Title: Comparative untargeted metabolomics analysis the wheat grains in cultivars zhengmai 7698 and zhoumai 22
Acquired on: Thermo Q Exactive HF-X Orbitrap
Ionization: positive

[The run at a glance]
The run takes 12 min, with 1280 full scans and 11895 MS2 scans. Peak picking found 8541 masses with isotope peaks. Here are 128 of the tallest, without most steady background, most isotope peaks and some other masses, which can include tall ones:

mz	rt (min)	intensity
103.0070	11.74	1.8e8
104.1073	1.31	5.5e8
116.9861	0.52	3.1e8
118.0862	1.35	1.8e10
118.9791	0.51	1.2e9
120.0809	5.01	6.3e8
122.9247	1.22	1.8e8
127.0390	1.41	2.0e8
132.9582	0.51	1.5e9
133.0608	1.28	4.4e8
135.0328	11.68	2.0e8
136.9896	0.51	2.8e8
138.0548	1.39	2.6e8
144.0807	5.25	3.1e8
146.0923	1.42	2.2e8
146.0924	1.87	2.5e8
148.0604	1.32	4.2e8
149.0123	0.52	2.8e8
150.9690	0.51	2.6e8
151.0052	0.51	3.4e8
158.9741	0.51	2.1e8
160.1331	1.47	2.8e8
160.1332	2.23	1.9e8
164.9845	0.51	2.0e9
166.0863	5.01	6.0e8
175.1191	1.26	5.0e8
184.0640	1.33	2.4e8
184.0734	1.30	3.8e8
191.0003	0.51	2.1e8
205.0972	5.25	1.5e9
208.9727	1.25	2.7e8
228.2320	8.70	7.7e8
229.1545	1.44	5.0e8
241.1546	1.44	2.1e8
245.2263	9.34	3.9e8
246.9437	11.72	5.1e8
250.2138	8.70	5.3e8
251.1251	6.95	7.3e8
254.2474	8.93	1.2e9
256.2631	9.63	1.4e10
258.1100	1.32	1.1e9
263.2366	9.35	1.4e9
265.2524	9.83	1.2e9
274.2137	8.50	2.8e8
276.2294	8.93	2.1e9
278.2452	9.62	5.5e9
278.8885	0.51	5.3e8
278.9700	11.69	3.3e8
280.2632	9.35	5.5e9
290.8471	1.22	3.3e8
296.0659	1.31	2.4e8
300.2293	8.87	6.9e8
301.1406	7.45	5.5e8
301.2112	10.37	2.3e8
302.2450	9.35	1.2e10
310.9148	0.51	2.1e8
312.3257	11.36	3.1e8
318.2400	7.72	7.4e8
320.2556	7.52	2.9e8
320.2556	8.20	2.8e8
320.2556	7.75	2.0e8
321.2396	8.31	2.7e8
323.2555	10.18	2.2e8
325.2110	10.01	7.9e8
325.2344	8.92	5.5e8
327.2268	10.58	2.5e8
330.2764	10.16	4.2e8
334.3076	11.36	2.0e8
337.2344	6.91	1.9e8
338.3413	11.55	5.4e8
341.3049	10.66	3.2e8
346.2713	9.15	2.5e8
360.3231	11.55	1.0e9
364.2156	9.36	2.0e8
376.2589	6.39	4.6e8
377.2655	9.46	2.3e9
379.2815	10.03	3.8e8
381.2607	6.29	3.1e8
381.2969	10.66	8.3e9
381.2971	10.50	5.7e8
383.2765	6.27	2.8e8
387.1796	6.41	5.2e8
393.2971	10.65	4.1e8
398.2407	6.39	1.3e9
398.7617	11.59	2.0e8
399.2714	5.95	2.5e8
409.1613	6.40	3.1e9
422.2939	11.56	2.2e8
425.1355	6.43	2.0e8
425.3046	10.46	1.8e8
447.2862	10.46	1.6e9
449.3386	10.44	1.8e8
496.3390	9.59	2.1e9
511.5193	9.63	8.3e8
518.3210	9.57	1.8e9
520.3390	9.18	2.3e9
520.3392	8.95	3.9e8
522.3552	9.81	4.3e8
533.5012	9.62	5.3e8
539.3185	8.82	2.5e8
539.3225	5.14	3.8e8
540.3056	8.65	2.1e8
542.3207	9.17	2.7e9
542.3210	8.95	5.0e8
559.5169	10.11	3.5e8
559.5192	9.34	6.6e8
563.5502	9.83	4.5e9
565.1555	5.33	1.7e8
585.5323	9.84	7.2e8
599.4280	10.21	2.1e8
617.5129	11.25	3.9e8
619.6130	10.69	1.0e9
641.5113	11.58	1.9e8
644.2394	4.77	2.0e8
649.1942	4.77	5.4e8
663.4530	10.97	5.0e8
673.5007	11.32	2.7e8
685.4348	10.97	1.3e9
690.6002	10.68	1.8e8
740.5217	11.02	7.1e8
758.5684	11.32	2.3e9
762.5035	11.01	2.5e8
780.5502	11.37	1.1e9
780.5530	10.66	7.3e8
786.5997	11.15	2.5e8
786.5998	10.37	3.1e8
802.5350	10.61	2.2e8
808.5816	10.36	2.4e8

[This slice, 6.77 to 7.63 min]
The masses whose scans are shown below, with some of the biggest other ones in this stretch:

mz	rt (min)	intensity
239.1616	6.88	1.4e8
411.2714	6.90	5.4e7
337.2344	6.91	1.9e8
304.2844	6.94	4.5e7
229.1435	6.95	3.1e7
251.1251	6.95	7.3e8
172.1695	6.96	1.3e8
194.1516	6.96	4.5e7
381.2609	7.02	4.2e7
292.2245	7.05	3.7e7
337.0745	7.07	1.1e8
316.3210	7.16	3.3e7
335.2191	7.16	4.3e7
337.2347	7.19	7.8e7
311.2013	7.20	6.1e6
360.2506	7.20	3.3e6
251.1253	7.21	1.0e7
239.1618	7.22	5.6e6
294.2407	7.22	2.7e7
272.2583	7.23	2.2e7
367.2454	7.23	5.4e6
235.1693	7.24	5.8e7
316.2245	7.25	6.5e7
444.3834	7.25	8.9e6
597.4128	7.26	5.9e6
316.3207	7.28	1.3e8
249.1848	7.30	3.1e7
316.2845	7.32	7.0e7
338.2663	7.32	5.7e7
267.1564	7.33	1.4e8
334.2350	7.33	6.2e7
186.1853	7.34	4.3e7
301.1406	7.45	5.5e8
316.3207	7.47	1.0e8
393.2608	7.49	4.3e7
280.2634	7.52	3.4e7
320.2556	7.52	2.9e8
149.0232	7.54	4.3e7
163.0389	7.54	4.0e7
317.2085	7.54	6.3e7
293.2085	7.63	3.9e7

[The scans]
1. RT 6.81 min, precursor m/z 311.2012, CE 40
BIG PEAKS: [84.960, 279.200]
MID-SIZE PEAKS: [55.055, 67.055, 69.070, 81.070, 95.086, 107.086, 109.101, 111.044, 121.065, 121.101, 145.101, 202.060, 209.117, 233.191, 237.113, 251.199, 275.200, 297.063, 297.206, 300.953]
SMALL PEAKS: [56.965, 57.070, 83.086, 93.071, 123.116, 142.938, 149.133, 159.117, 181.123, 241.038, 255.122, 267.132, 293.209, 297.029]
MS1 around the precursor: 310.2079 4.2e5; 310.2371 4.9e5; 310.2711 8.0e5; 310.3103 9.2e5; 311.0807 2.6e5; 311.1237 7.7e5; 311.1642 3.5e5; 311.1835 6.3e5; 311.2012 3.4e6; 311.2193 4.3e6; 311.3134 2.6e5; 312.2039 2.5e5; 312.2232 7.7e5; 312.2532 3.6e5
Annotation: Ion formula probably C21H27O2+. The call may need more than this one scan. The spectrum may be mixed.

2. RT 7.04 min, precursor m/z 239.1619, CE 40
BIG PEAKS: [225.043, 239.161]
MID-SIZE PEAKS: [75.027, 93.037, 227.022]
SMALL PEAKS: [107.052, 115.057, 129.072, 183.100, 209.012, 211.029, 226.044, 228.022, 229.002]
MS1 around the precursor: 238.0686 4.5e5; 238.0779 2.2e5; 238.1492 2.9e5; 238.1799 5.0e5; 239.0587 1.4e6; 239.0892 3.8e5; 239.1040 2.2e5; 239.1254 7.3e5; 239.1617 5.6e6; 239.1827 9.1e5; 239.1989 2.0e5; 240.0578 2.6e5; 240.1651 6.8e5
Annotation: Reads as siloxane background ion. Estimated probability 0.95.

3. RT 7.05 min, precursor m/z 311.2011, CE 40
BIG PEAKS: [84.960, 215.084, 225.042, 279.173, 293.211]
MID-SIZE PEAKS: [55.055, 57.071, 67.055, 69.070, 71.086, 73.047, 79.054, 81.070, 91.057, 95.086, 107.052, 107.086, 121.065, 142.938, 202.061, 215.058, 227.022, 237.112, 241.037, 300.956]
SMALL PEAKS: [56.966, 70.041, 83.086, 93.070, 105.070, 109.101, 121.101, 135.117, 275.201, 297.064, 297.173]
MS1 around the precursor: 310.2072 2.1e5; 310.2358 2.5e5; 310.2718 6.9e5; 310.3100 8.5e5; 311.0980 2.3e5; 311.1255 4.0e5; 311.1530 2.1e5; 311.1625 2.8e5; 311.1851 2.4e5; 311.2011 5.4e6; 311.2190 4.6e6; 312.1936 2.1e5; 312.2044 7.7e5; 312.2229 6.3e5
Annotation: Ion formula probably C21H27O2+. The call may need more than this one scan. The spectrum may be mixed.

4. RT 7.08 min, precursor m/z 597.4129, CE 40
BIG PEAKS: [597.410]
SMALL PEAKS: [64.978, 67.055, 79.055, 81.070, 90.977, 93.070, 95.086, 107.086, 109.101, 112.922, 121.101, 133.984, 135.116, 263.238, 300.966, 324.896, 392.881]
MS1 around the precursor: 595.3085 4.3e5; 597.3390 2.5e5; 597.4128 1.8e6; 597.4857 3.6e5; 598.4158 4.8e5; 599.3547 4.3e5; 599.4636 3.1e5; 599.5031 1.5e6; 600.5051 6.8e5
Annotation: [M+Na]+ of C35H58O6; a weak lead is Stigmasterol glucoside, CCC(C=CC(C)C1CCC2C3CC=C4CC(OC5OC(CO)C(O)C(O)C5O)CCC4(C)C3CCC12C)C(C)C or something close to it. Estimated probability 0.56.
Peak assignments:
  67.055 = C5H7+
  79.055 = C6H7+
  81.070 = C6H9+
  93.070 = C7H9+
  95.086 = C7H11+
  107.086 = C8H11+
  109.101 = C8H13+
  121.101 = C9H13+
  135.116 = C10H15+
  263.238 = C18H31O+
  597.410 = C35H58NaO6+ precursor
Candidates for C35H58O6 [M+Na]+, with the chance of each:
  Stigmasterol glucoside, CCC(C=CC(C)C1CCC2C3CC=C4CC(OC5OC(CO)C(O)C(O)C5O)CCC4(C)C3CCC12C)C(C)C (37%)
  none of these (63%)

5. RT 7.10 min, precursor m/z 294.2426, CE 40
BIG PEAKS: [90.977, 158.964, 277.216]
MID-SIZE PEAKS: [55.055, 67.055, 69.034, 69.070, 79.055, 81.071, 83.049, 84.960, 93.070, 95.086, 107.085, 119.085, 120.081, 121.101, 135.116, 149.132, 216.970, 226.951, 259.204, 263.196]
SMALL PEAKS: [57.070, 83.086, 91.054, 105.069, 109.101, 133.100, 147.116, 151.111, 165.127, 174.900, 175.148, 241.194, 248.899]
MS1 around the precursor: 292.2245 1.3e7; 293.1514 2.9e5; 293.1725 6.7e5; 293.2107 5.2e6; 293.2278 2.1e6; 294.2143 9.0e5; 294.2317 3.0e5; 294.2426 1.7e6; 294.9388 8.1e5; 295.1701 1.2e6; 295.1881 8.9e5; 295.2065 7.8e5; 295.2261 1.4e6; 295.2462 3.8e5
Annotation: Ion formula probably C18H32NO2+. Estimated probability 0.86. The spectrum may be mixed.
Peak assignments:
  55.055 = C4H7+
  57.070 = C4H9+
  67.055 = C5H7+
  69.034 = C4H5O+
  69.070 = C5H9+
  79.055 = C6H7+
  81.071 = C6H9+
  83.049 = C5H7O+
  83.086 = C6H11+
  91.054 = C7H7+
  93.070 = C7H9+
  95.086 = C7H11+
  105.069 = C8H9+
  107.085 = C8H11+
  109.101 = C8H13+
  120.081 = C8H10N+
  121.101 = C9H13+
  175.148 = C13H19+
  277.216 = C18H29O2+ (loss of NH3)

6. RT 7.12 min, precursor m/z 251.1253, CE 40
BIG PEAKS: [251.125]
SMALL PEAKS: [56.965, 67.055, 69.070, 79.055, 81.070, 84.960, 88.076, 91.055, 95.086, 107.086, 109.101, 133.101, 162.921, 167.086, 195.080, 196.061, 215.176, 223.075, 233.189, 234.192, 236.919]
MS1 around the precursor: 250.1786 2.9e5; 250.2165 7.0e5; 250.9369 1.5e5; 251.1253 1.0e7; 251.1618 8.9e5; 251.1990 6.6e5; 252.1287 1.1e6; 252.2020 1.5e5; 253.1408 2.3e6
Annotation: Ion formula probably C12H20NaO4+.

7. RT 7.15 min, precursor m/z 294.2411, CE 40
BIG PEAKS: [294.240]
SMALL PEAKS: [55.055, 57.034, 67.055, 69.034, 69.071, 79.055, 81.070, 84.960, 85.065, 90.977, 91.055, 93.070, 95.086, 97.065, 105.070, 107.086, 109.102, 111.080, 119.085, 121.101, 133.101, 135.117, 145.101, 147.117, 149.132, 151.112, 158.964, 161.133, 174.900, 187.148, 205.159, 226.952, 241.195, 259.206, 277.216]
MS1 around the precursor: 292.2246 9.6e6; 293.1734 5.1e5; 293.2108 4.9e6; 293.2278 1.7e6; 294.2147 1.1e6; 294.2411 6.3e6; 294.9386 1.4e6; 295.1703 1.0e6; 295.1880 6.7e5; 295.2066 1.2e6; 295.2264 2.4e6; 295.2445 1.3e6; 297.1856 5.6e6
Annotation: Losses from the precursor: NH3 to 277.216. Low-mass fragments fit 161.133 C12H17+, 149.132 C11H17+, 135.117 C10H15+, 133.101 C10H13+, 121.101 C9H13+, 119.085 C9H11+, 107.086 C8H11+, 93.070 C7H9+, 91.055 C7H7+, 85.065 C5H9O+, 81.070 C6H9+, 79.055 C6H7+, 69.071 C5H9+, 69.034 C4H5O+, 67.055 C5H7+, 57.034 C3H5O+, 55.055 C4H7+.

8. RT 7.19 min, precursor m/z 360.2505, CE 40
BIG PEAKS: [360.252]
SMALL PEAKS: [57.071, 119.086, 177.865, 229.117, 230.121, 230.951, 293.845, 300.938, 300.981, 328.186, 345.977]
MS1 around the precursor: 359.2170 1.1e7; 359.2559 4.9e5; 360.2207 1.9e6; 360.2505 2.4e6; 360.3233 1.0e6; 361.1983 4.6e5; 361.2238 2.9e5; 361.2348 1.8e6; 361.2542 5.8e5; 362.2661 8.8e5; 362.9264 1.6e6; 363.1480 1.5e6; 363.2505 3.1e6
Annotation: Ion formula probably C20H35NNaO3+. This ion alone may not settle the call. The spectrum may be mixed.

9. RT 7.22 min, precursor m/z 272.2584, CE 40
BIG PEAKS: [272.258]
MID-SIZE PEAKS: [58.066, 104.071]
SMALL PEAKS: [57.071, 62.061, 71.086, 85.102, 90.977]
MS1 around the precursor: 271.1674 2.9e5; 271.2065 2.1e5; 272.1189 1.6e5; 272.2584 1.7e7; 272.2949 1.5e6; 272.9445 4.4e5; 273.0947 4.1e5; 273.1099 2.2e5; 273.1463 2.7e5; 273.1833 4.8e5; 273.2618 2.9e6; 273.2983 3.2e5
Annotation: Likely 2-(Dodecyldimethylammonio)acetate, CCCCCCCCCCCC[N+](C)(C)CC(=O)[O-] or a close isomer (C16H33NO2, [M+H]+). Estimated probability 0.82. Class: Carboxylic acids and derivatives.
Peak assignments:
  57.071 = C4H9+
  58.066 = C3H8N+
  71.086 = C5H11+
  85.102 = C6H13+
  104.071 = C4H10NO2+
  272.258 = C16H34NO2+ precursor

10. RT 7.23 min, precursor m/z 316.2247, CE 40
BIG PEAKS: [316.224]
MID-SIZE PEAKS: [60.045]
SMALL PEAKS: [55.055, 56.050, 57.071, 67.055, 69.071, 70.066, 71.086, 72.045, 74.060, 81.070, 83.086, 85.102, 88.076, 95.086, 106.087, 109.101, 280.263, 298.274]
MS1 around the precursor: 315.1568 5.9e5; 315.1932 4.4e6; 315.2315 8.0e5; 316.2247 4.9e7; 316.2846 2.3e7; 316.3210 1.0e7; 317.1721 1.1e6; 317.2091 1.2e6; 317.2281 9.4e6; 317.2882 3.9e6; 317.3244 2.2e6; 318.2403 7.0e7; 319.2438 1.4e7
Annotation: The ion is C18H31NNaO2+. This ion alone may not settle the call. Estimated probability 0.98.
Peak assignments:
  55.055 = C4H7+
  56.050 = C3H6N+
  57.071 = C4H9+
  60.045 = C2H6NO+
  67.055 = C5H7+
  69.071 = C5H9+
  70.066 = C4H8N+
  71.086 = C5H11+
  81.070 = C6H9+
  83.086 = C6H11+
  85.102 = C6H13+
  88.076 = C4H10NO+
  95.086 = C7H11+
  106.087 = C4H12NO2+
  316.224 = C18H31NNaO2+ precursor

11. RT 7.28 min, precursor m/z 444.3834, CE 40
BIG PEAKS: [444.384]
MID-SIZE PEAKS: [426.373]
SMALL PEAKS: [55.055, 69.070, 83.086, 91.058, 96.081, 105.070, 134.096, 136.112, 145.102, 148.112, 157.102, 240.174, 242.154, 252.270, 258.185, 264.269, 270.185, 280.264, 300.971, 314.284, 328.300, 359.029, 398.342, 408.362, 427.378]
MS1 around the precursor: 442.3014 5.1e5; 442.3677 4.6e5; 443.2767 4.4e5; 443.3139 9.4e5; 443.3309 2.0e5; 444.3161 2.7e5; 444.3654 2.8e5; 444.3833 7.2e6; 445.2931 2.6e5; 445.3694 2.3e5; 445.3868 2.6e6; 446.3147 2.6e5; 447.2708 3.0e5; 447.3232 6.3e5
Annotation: Ion formula probably C29H50NO2+. Estimated probability 0.81.
Peak assignments:
  69.070 = C5H9+
  134.096 = C9H12N+
  157.102 = C12H13+
  240.174 = C17H22N+
  252.270 = C17H34N+
  258.185 = C17H24NO+
  264.269 = C18H34N+
  280.264 = C18H34NO+
  314.284 = C22H36N+
  398.342 = C27H44NO+ (loss of C2H6O)
  408.362 = C29H46N+ (loss of 2 H2O)
  426.373 = C29H48NO+ (loss of H2O)
  444.384 = C29H50NO2+ precursor

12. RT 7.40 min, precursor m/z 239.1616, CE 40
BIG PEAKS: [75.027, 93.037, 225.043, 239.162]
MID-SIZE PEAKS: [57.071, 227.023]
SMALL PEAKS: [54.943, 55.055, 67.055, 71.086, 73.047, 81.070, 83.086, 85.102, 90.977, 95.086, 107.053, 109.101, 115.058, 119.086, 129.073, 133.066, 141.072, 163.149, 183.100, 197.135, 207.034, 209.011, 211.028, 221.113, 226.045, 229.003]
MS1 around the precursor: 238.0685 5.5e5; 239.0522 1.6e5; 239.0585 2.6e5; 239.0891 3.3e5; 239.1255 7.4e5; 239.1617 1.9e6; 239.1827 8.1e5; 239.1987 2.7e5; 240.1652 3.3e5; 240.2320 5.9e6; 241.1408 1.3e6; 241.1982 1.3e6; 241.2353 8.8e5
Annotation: Ion formula probably C12H24NaO3+. The call may need more than this one scan. Some main peaks are unassigned, so the spectrum may be mixed. The spectrum may be mixed.

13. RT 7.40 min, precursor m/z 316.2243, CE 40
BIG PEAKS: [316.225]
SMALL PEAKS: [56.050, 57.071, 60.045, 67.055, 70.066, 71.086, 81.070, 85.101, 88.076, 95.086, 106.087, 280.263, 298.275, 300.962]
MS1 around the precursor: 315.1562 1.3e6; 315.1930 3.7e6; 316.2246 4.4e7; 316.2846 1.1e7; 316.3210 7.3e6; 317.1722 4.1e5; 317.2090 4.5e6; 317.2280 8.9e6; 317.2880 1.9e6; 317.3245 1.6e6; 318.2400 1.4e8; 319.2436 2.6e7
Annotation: The ion is C18H31NNaO2+. This ion alone may not settle the call. Estimated probability 0.98.
Peak assignments:
  56.050 = C3H6N+
  57.071 = C4H9+
  60.045 = C2H6NO+
  67.055 = C5H7+
  70.066 = C4H8N+
  71.086 = C5H11+
  81.070 = C6H9+
  85.101 = C6H13+
  88.076 = C4H10NO+
  95.086 = C7H11+
  106.087 = C4H12NO2+
  316.225 = C18H31NNaO2+ precursor

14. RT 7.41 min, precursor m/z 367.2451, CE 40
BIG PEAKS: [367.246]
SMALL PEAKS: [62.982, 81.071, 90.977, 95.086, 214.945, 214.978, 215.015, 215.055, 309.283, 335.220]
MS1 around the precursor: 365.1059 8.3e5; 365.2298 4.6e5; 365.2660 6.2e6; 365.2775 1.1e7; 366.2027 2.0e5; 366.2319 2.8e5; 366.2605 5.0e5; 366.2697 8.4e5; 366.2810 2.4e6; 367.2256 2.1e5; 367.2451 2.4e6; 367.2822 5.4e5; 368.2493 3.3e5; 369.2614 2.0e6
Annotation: Ion formula probably C19H36NaO5+. This ion alone may not settle the call.

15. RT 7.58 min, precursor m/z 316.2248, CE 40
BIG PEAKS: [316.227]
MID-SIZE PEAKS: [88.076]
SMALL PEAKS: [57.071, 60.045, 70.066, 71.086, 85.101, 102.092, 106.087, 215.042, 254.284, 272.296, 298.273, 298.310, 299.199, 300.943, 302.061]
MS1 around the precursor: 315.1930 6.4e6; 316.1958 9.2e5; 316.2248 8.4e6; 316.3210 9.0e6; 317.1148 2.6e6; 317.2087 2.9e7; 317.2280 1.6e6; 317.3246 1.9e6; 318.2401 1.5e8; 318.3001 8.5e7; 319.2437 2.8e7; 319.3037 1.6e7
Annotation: The ion is C18H31NNaO2+. This ion alone may not settle the call. Estimated probability 0.96.
Peak assignments:
  57.071 = C4H9+
  60.045 = C2H6NO+
  70.066 = C4H8N+
  71.086 = C5H11+
  85.101 = C6H13+
  88.076 = C4H10NO+
  102.092 = C5H12NO+
  106.087 = C4H12NO2+
  299.199 = C18H28NaO2+ (loss of NH3)
  316.227 = C18H31NNaO2+ precursor

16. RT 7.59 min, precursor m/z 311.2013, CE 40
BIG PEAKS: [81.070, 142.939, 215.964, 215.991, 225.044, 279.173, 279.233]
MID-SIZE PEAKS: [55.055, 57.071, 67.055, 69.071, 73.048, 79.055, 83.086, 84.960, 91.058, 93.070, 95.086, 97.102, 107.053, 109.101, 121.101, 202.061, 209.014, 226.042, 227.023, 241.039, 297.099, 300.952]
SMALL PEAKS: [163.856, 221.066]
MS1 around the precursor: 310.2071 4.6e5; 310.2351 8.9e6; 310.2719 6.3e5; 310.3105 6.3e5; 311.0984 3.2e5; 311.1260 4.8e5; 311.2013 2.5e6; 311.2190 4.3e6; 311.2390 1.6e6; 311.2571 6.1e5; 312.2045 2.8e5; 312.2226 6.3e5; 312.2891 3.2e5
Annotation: Low-mass fragments fit 121.101 C9H13+, 109.101 C8H13+, 97.102 C7H13+, 95.086 C7H11+, 93.070 C7H9+, 83.086 C6H11+, 81.070 C6H9+, 79.055 C6H7+, 69.071 C5H9+, 67.055 C5H7+, 57.071 C4H9+, 55.055 C4H7+. The spectrum may be mixed.

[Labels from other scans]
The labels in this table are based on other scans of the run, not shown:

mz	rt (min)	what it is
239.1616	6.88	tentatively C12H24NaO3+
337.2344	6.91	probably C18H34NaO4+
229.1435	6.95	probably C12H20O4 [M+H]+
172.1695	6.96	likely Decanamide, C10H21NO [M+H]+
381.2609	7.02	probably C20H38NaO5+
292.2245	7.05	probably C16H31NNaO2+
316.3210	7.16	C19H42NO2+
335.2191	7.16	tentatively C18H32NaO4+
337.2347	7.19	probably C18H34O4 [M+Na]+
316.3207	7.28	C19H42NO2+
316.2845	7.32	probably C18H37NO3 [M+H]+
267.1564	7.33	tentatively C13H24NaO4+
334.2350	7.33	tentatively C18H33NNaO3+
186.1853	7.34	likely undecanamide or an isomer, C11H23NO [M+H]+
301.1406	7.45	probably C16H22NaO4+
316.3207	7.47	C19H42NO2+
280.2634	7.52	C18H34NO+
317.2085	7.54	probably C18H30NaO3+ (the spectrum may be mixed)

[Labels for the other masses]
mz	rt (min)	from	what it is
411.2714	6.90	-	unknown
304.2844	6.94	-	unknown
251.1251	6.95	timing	probably [M+Na]+ of the molecule that gives 229.1435 (C12H20O4)
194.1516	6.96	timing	probably [M+Na]+ of the molecule that gives 172.1695 (likely Decanamide)
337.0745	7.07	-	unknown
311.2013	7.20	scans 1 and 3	tentatively C21H27O2+ (the spectrum may be mixed)
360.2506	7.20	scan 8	tentatively C20H35NNaO3+ (the spectrum may be mixed)
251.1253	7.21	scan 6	tentatively C12H20NaO4+
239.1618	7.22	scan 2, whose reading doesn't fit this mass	unknown
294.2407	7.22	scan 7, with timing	probably [M+Na]+ of the molecule that gives 272.2583 (likely 2-(Dodecyldimethylammonio)acetate or an isomer), usually a lab contaminant
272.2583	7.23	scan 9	likely 2-(Dodecyldimethylammonio)acetate or an isomer, C16H33NO2 [M+H]+, usually a lab contaminant
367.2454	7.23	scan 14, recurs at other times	tentatively C19H36NaO5+ (perhaps background, or a peak's tail)
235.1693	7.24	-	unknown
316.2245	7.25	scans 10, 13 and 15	probably C18H31NNaO2+
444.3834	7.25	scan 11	tentatively C29H50NO2+
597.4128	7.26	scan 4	tentatively Stigmasterol glucoside or an isomer, C35H58O6 [M+Na]+
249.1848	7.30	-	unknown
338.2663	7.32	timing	probably [M+Na]+ of the molecule that gives 316.2845 (C18H37NO3)
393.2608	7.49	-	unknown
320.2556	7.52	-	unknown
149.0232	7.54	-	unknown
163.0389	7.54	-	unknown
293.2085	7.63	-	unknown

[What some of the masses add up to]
- At 6.95 min, 2 masses probably come from one molecule, C12H20O4: 229.1435 [M+H]+ and 251.1251 [M+Na]+.
- At 6.96 min, 2 masses probably come from one molecule, likely Decanamide (C10H21NO): 172.1695 [M+H]+ and 194.1516 [M+Na]+.
- At 7.23 min, 2 masses probably come from one molecule, likely 2-(Dodecyldimethylammonio)acetate or an isomer (C16H33NO2), usually a lab contaminant: 272.2583 [M+H]+ and 294.2407 [M+Na]+.
- At 7.32 min, 2 masses probably come from one molecule, C18H37NO3: 316.2845 [M+H]+ and 338.2663 [M+Na]+.